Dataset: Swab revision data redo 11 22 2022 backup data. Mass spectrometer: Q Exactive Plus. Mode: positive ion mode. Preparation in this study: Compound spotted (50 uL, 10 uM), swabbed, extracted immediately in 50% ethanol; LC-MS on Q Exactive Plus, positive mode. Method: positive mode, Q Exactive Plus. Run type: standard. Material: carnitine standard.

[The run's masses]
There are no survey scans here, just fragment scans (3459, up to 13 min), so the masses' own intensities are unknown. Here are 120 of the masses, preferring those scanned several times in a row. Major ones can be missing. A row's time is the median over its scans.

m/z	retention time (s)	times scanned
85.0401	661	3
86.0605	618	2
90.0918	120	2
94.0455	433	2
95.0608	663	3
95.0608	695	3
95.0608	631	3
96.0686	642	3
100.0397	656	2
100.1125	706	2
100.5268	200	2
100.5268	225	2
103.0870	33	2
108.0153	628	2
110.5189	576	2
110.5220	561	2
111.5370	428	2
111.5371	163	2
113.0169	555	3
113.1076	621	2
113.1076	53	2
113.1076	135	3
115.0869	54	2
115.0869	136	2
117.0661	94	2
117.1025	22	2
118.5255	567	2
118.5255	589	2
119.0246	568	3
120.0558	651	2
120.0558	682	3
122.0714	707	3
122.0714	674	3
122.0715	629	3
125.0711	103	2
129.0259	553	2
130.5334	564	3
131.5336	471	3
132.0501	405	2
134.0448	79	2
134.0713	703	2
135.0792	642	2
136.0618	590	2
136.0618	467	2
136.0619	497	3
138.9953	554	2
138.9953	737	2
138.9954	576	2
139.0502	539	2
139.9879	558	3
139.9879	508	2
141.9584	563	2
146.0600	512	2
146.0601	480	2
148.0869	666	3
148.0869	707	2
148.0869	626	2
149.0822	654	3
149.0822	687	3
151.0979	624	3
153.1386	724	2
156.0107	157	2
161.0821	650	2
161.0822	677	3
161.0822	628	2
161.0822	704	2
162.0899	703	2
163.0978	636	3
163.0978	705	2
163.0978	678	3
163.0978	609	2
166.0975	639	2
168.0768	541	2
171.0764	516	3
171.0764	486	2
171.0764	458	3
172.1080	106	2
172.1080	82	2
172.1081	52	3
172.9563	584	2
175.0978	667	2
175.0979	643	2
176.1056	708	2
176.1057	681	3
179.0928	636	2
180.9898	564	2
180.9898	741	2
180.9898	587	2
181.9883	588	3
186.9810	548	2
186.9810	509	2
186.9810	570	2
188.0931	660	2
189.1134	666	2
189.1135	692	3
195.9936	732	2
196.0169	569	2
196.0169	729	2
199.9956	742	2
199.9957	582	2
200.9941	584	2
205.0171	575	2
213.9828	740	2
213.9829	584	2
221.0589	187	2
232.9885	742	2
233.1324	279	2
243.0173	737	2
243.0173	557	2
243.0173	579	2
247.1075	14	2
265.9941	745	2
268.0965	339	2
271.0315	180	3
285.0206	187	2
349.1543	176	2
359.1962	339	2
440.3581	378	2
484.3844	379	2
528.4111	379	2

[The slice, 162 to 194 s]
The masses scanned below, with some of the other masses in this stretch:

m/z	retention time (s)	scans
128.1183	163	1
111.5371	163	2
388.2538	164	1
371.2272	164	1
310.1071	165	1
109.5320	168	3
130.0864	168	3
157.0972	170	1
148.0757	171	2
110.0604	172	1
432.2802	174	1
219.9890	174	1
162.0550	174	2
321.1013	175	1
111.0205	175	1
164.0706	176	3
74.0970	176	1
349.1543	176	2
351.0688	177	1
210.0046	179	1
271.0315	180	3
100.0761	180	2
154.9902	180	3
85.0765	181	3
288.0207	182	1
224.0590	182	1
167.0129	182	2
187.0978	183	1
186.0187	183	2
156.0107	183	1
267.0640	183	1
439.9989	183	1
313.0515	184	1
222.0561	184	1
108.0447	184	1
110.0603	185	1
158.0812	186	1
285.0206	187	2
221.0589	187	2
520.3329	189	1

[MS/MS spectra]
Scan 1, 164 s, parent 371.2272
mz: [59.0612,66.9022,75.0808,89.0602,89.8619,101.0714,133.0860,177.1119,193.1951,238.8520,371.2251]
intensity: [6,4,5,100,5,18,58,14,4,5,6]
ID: Likely Octaethylene glycol, OCCOCCOCCOCCOCCOCCOCCOCCO (C16H34O9, [M+H]+). (p = 0.89).
Candidates for C16H34O9 [M+H]+, with the chance of each: 89% Octaethylene glycol, OCCOCCOCCOCCOCCOCCOCCOCCO; 11% not listed
Peak assignments: 371.2251 precursor; 193.1951 C14H25+; 177.1119 C8H17O4+ (*CCOCCOCCOCCO); 133.0860 C6H13O3+ (*CCOCCOCCO); 89.0602 C4H9O2+ (*CCOCCO); 75.0808 C4H11O+

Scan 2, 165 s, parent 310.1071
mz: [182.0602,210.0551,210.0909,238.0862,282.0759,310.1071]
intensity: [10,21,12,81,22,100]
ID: Tentative composition C18H16NO4+. (p = 0.58).
Peak assignments: 310.1071 precursor; 282.0759 C16H12NO4+; 238.0862 C15H12NO2+; 210.0909 C14H12NO+; 210.0551 C13H8NO2+; 182.0602 C12H8NO+

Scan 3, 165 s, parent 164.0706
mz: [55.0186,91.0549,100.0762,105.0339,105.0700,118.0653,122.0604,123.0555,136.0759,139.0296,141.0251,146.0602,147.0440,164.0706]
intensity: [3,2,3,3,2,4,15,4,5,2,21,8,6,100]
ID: C9H10NO2+; most likely C9H9NO2 as [M+H]+. No structure assigned. (p = 0.77).
Peak assignments: 164.0706 precursor; 147.0440 C9H7O2+; 146.0602 C9H8NO+; 136.0759 C8H10NO+; 122.0604 C7H8NO+; 118.0653 C8H8N+; 105.0700 C8H9+; 105.0339 C7H5O+; 91.0549 C7H7+; 55.0186 C3H3O+

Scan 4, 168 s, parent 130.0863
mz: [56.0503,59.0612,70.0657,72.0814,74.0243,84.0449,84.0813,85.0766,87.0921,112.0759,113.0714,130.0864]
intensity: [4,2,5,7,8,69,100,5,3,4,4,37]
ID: [M+H]+ of C6H11NO2; best candidate, uncertain: Pipecolic acid, O=C(O)C1CCCCN1. (p = 0.68).
Candidates for C6H11NO2 [M+H]+, with the chance of each: 68% Pipecolic acid, O=C(O)C1CCCCN1; 32% not listed
Peak assignments: 130.0864 precursor; 112.0759 C6H10NO+; 84.0813 C5H10N+; 84.0449 C4H6NO+; 74.0243 C2H4NO2+; 72.0814 C4H10N+; 70.0657 C4H8N+

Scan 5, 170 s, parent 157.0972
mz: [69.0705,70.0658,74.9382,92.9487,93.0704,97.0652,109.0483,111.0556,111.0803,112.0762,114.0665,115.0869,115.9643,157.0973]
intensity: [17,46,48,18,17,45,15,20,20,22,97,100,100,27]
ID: C7H13N2O2+; most likely C7H12N2O2 as [M+H]+. No structure assigned.

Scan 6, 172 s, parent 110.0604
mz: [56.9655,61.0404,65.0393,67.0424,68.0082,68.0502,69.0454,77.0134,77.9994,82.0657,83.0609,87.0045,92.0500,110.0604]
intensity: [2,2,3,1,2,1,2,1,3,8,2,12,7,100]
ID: Tentative composition C6H8NO+.

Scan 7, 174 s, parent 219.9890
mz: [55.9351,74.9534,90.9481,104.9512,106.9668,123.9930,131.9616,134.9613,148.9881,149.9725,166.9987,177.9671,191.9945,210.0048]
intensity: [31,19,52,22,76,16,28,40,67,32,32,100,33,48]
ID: Likely inorganic or metal-containing ion. (p = 0.80)

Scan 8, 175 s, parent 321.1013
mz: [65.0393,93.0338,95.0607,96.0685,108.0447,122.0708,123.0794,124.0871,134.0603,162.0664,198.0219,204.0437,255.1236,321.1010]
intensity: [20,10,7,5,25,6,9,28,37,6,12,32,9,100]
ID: N4-Acetylsulfamethazine, C14H16N4O3S, [M+H]+, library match (level 2). SMILES CC(=O)Nc1ccc(S(=O)(=O)Nc2nc(C)cc(C)n2)cc1.
Peak assignments: 321.1010 precursor; 255.1236 C14H15N4O+; 204.0437 C6H10N3O3S+; 198.0219 C8H8NO3S+ (*S(=O)(=O)c1ccc(NC(C)=O)cc1); 162.0664 C8H8N3O+; 134.0603 C8H8NO+ (*c1ccc(NC(C)=O)cc1); 124.0871 C6H10N3+ (*Nc1nc(C)cc(C)n1); 123.0794 C6H9N3+•; 122.0708 C6H8N3+ (*Nc1nc(C)cc(C)n1); 108.0447 C6H6NO+; 95.0607 C5H7N2+; 93.0338 C6H5O+; 65.0393 C5H5+

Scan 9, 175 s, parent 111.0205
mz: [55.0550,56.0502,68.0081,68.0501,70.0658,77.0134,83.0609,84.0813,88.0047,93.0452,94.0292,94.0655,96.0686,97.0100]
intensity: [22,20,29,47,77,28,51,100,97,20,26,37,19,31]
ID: Unassigned.

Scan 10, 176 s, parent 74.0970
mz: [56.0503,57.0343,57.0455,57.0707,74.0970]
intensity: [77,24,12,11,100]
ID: Tentative composition C4H12N+.

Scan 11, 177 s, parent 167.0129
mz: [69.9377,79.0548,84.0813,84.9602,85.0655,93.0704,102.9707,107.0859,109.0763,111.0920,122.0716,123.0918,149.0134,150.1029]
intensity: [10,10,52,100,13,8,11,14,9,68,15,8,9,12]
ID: Not annotated.

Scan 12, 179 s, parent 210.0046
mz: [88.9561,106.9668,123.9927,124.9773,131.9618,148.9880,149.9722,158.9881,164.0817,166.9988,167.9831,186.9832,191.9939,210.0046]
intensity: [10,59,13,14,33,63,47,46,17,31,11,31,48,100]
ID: Likely inorganic or metal-containing ion. (p = 0.80)

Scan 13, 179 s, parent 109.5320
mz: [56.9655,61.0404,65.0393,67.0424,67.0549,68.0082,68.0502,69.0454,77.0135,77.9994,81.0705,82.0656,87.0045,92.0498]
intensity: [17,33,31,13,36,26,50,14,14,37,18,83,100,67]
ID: No annotation.

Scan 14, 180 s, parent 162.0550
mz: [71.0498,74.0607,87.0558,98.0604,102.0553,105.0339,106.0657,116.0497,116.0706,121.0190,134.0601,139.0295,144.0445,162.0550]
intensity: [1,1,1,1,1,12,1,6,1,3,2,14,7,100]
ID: C9H8NO2+; most likely C9H7NO2 as [M+H]+. No structure assigned. (p = 0.96).
Peak assignments: 162.0550 precursor; 144.0445 C9H6NO+; 134.0601 C8H8NO+; 116.0497 C8H6N+; 106.0657 C7H8N+; 105.0339 C7H5O+

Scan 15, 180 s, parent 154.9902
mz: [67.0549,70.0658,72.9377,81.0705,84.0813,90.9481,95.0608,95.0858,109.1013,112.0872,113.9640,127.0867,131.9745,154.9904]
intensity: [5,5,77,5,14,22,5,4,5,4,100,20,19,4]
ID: Likely inorganic or metal-containing ion. (p = 0.80)

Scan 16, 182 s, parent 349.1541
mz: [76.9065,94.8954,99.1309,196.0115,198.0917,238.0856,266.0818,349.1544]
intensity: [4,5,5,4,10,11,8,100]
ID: Tentative composition C21H21N2O3+. (p = 0.52).
Peak assignments: 349.1544 precursor; 266.0818 C16H12NO3+; 238.0856 C15H12NO2+; 198.0917 C13H12NO+

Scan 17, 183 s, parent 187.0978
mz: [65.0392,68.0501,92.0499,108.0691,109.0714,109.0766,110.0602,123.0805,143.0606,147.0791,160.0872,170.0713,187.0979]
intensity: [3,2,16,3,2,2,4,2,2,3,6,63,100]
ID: Composition C10H11N4+; not identified further. (p = 0.99).
Peak assignments: 187.0979 precursor; 170.0713 C10H8N3+; 160.0872 C9H10N3+; 92.0499 C6H6N+; 65.0392 C5H5+

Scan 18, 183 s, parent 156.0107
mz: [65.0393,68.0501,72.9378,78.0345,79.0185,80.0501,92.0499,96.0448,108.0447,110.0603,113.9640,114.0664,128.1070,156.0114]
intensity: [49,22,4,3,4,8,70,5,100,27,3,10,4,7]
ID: Sulfanilic acid, Nc1ccc(S(=O)(=O)O)cc1; C6H7NO3S, [M+H-H2O]+. No standard was run. (p = 0.99).
Candidates for C6H7NO3S [M+H-H2O]+, with the chance of each: 99% Sulfanilic acid, Nc1ccc(S(=O)(=O)O)cc1; 1% not listed
Peak assignments: 156.0114 precursor; 108.0447 C6H6NO+; 96.0448 C5H6NO+; 92.0499 C6H6N+ (*c1ccc(N)cc1); 80.0501 C5H6N+; 68.0501 C4H6N+; 65.0393 C5H5+

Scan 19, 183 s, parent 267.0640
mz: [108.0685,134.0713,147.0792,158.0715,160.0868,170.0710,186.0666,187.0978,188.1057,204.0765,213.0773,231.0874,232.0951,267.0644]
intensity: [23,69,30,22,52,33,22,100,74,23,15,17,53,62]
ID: C11H12ClN4O2+; most likely C11H11ClN4O2 as [M+H]+. No structure assigned. (p = 0.83).
Peak assignments: 267.0644 precursor; 232.0951 C11H12N4O2+•; 231.0874 C11H11N4O2+; 213.0773 C11H9N4O+; 204.0765 C10H10N3O2+; 188.1057 C10H12N4+•; 187.0978 C10H11N4+; 186.0666 C10H8N3O+; 170.0710 C10H8N3+; 160.0868 C9H10N3+; 158.0715 C9H8N3+; 147.0792 C8H9N3+•; 134.0713 C7H8N3+; 108.0685 C6H8N2+•

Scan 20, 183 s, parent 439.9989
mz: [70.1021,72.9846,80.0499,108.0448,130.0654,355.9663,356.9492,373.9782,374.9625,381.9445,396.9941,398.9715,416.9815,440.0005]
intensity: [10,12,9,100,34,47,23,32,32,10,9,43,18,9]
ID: Likely inorganic or metal-containing ion. (p = 0.65)

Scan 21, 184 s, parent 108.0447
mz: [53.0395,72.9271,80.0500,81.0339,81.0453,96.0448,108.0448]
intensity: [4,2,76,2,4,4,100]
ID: Composition C6H6NO+; not identified further. (p = 1.00).
Peak assignments: 108.0448 precursor; 80.0500 C5H6N+; 53.0395 C4H5+

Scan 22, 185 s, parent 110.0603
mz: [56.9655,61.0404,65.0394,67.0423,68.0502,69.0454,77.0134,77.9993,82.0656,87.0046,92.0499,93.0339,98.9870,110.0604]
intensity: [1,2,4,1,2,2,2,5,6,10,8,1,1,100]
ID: Tentative composition C6H8NO+.

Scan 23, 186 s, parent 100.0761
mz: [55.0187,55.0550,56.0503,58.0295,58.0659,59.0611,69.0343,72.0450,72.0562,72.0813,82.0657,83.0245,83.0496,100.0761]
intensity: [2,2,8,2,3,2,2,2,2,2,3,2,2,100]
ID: Composition C5H10NO+; not identified further. (p = 1.00).
Peak assignments: 100.0761 precursor; 83.0496 C5H7O+; 82.0657 C5H8N+; 72.0813 C4H10N+; 72.0450 C3H6NO+; 69.0343 C4H5O+; 58.0659 C3H8N+; 58.0295 C2H4NO+; 56.0503 C3H6N+; 55.0550 C4H7+; 55.0187 C3H3O+

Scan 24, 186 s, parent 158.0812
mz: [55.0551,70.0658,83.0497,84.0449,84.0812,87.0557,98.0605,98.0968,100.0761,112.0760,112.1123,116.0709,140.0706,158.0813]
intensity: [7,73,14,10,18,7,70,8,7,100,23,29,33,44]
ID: Composition C7H12NO3+; not identified further. (p = 1.00).
Peak assignments: 158.0813 precursor; 140.0706 C7H10NO2+; 116.0709 C5H10NO2+; 112.0760 C6H10NO+; 100.0761 C5H10NO+; 98.0605 C5H8NO+; 84.0812 C5H10N+; 84.0449 C4H6NO+; 83.0497 C5H7O+; 70.0658 C4H8N+; 55.0551 C4H7+

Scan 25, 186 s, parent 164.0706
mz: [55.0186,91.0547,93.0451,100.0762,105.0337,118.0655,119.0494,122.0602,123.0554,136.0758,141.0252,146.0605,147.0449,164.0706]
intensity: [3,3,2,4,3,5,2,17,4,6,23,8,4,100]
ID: C9H10NO2+; most likely C9H9NO2 as [M+H]+. No structure assigned. (p = 0.77).
Peak assignments: 164.0706 precursor; 147.0449 C9H7O2+; 146.0605 C9H8NO+; 136.0758 C8H10NO+; 122.0602 C7H8NO+; 119.0494 C8H7O+; 118.0655 C8H8N+; 105.0337 C7H5O+; 91.0547 C7H7+; 55.0186 C3H3O+

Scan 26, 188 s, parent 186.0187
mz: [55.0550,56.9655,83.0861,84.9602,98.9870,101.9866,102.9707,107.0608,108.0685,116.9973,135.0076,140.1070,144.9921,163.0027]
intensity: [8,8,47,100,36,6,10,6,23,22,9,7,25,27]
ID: Low-mass fragments fit 107.0608 C6H7N2+.

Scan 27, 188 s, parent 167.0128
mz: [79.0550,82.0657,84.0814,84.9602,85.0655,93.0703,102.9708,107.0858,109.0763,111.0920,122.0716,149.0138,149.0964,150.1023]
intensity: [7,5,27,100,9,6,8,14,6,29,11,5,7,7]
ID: No annotation.

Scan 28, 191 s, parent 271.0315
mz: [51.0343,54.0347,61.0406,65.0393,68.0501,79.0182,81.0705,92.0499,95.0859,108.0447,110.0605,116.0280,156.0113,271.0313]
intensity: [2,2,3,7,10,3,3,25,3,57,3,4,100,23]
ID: [M+H]+, C9H10N4O2S2, Cc1nnc(NS(=O)(=O)c2ccc(N)cc2)s1, sulfamethizole [level 2].
Peak assignments: 271.0313 precursor; 156.0113 C6H6NO2S+ (*S(=O)(=O)c1ccc(N)cc1); 116.0280 C3H6N3S+; 110.0605 C6H8NO+; 108.0447 C6H6NO+; 92.0499 C6H6N+ (*c1ccc(N)cc1); 68.0501 C4H6N+; 65.0393 C5H5+

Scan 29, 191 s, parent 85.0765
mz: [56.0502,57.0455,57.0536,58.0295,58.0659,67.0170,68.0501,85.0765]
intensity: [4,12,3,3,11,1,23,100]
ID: Composition C4H9N2+; not identified further. (p = 1.00).
Peak assignments: 85.0765 precursor; 68.0501 C4H6N+; 58.0659 C3H8N+; 57.0455 C2H5N2+; 56.0502 C3H6N+

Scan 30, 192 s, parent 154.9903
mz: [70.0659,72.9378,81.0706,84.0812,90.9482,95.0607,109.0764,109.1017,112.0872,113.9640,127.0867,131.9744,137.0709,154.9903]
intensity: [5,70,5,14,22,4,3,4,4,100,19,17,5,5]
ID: Likely inorganic or metal-containing ion. (p = 0.80)

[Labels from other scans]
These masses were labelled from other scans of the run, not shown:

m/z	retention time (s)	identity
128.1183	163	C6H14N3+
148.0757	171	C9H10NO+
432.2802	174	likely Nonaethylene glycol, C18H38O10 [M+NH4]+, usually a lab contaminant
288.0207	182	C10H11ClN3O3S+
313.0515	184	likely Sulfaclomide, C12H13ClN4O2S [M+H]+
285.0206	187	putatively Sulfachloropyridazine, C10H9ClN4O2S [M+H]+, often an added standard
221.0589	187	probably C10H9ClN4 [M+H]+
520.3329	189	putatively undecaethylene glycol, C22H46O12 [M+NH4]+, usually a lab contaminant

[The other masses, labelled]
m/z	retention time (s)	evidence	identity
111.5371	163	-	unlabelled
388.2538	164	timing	probably [M+NH4]+ of the molecule that gives 371.2272 (likely Octaethylene glycol), usually a lab contaminant
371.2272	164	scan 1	likely Octaethylene glycol, C16H34O9 [M+H]+, usually a lab contaminant
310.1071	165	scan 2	tentatively C18H16NO4+
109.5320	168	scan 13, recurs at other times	unlabelled (perhaps background, or a peak's tail)
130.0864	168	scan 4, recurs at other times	tentatively Pipecolic acid, C6H11NO2 [M+H]+ (perhaps background, or a peak's tail)
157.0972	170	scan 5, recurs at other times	probably C7H12N2O2 [M+H]+ (perhaps background, or a peak's tail)
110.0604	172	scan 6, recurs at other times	tentatively C6H8NO+ (perhaps background, or a peak's tail)
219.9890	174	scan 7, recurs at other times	probably an inorganic or metal-containing ion (perhaps background, or a peak's tail)
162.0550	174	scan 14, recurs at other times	probably C9H7NO2 [M+H]+ (perhaps background, or a peak's tail)
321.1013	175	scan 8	putatively N4-Acetylsulfamethazine, C14H16N4O3S [M+H]+
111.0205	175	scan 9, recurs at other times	unlabelled (perhaps background, or a peak's tail)
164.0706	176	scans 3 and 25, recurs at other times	probably C9H9NO2 [M+H]+ (perhaps background, or a peak's tail)
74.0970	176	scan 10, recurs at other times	tentatively C4H12N+ (perhaps background, or a peak's tail)
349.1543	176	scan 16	tentatively C21H21N2O3+
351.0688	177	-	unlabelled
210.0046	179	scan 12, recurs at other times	probably an inorganic or metal-containing ion (perhaps background, or a peak's tail)
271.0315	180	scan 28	putatively sulfamethizole, C9H10N4O2S2 [M+H]+, often an added standard
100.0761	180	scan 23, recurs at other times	C5H10NO+ (perhaps background, or a peak's tail)
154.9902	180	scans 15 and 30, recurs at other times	probably an inorganic or metal-containing ion (perhaps background, or a peak's tail)
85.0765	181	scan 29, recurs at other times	C4H9N2+ (perhaps background, or a peak's tail)
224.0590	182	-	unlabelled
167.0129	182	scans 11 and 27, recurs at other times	unlabelled (perhaps background, or a peak's tail)
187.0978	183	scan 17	C10H11N4+
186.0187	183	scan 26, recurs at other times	unlabelled (perhaps background, or a peak's tail)
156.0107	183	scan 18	Sulfanilic acid, C6H7NO3S [M+H-H2O]+, usually a lab contaminant
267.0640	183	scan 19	probably C11H11ClN4O2 [M+H]+
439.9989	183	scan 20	probably an inorganic or metal-containing ion
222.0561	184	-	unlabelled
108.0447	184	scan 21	C6H6NO+
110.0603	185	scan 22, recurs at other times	tentatively C6H8NO+ (perhaps background, or a peak's tail)
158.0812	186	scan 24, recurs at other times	C7H12NO3+ (perhaps background, or a peak's tail)

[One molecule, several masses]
- At 164 s, 2 masses probably come from one molecule, likely Octaethylene glycol (C16H34O9), usually a lab contaminant: 371.2272 [M+H]+ and 388.2538 [M+NH4]+.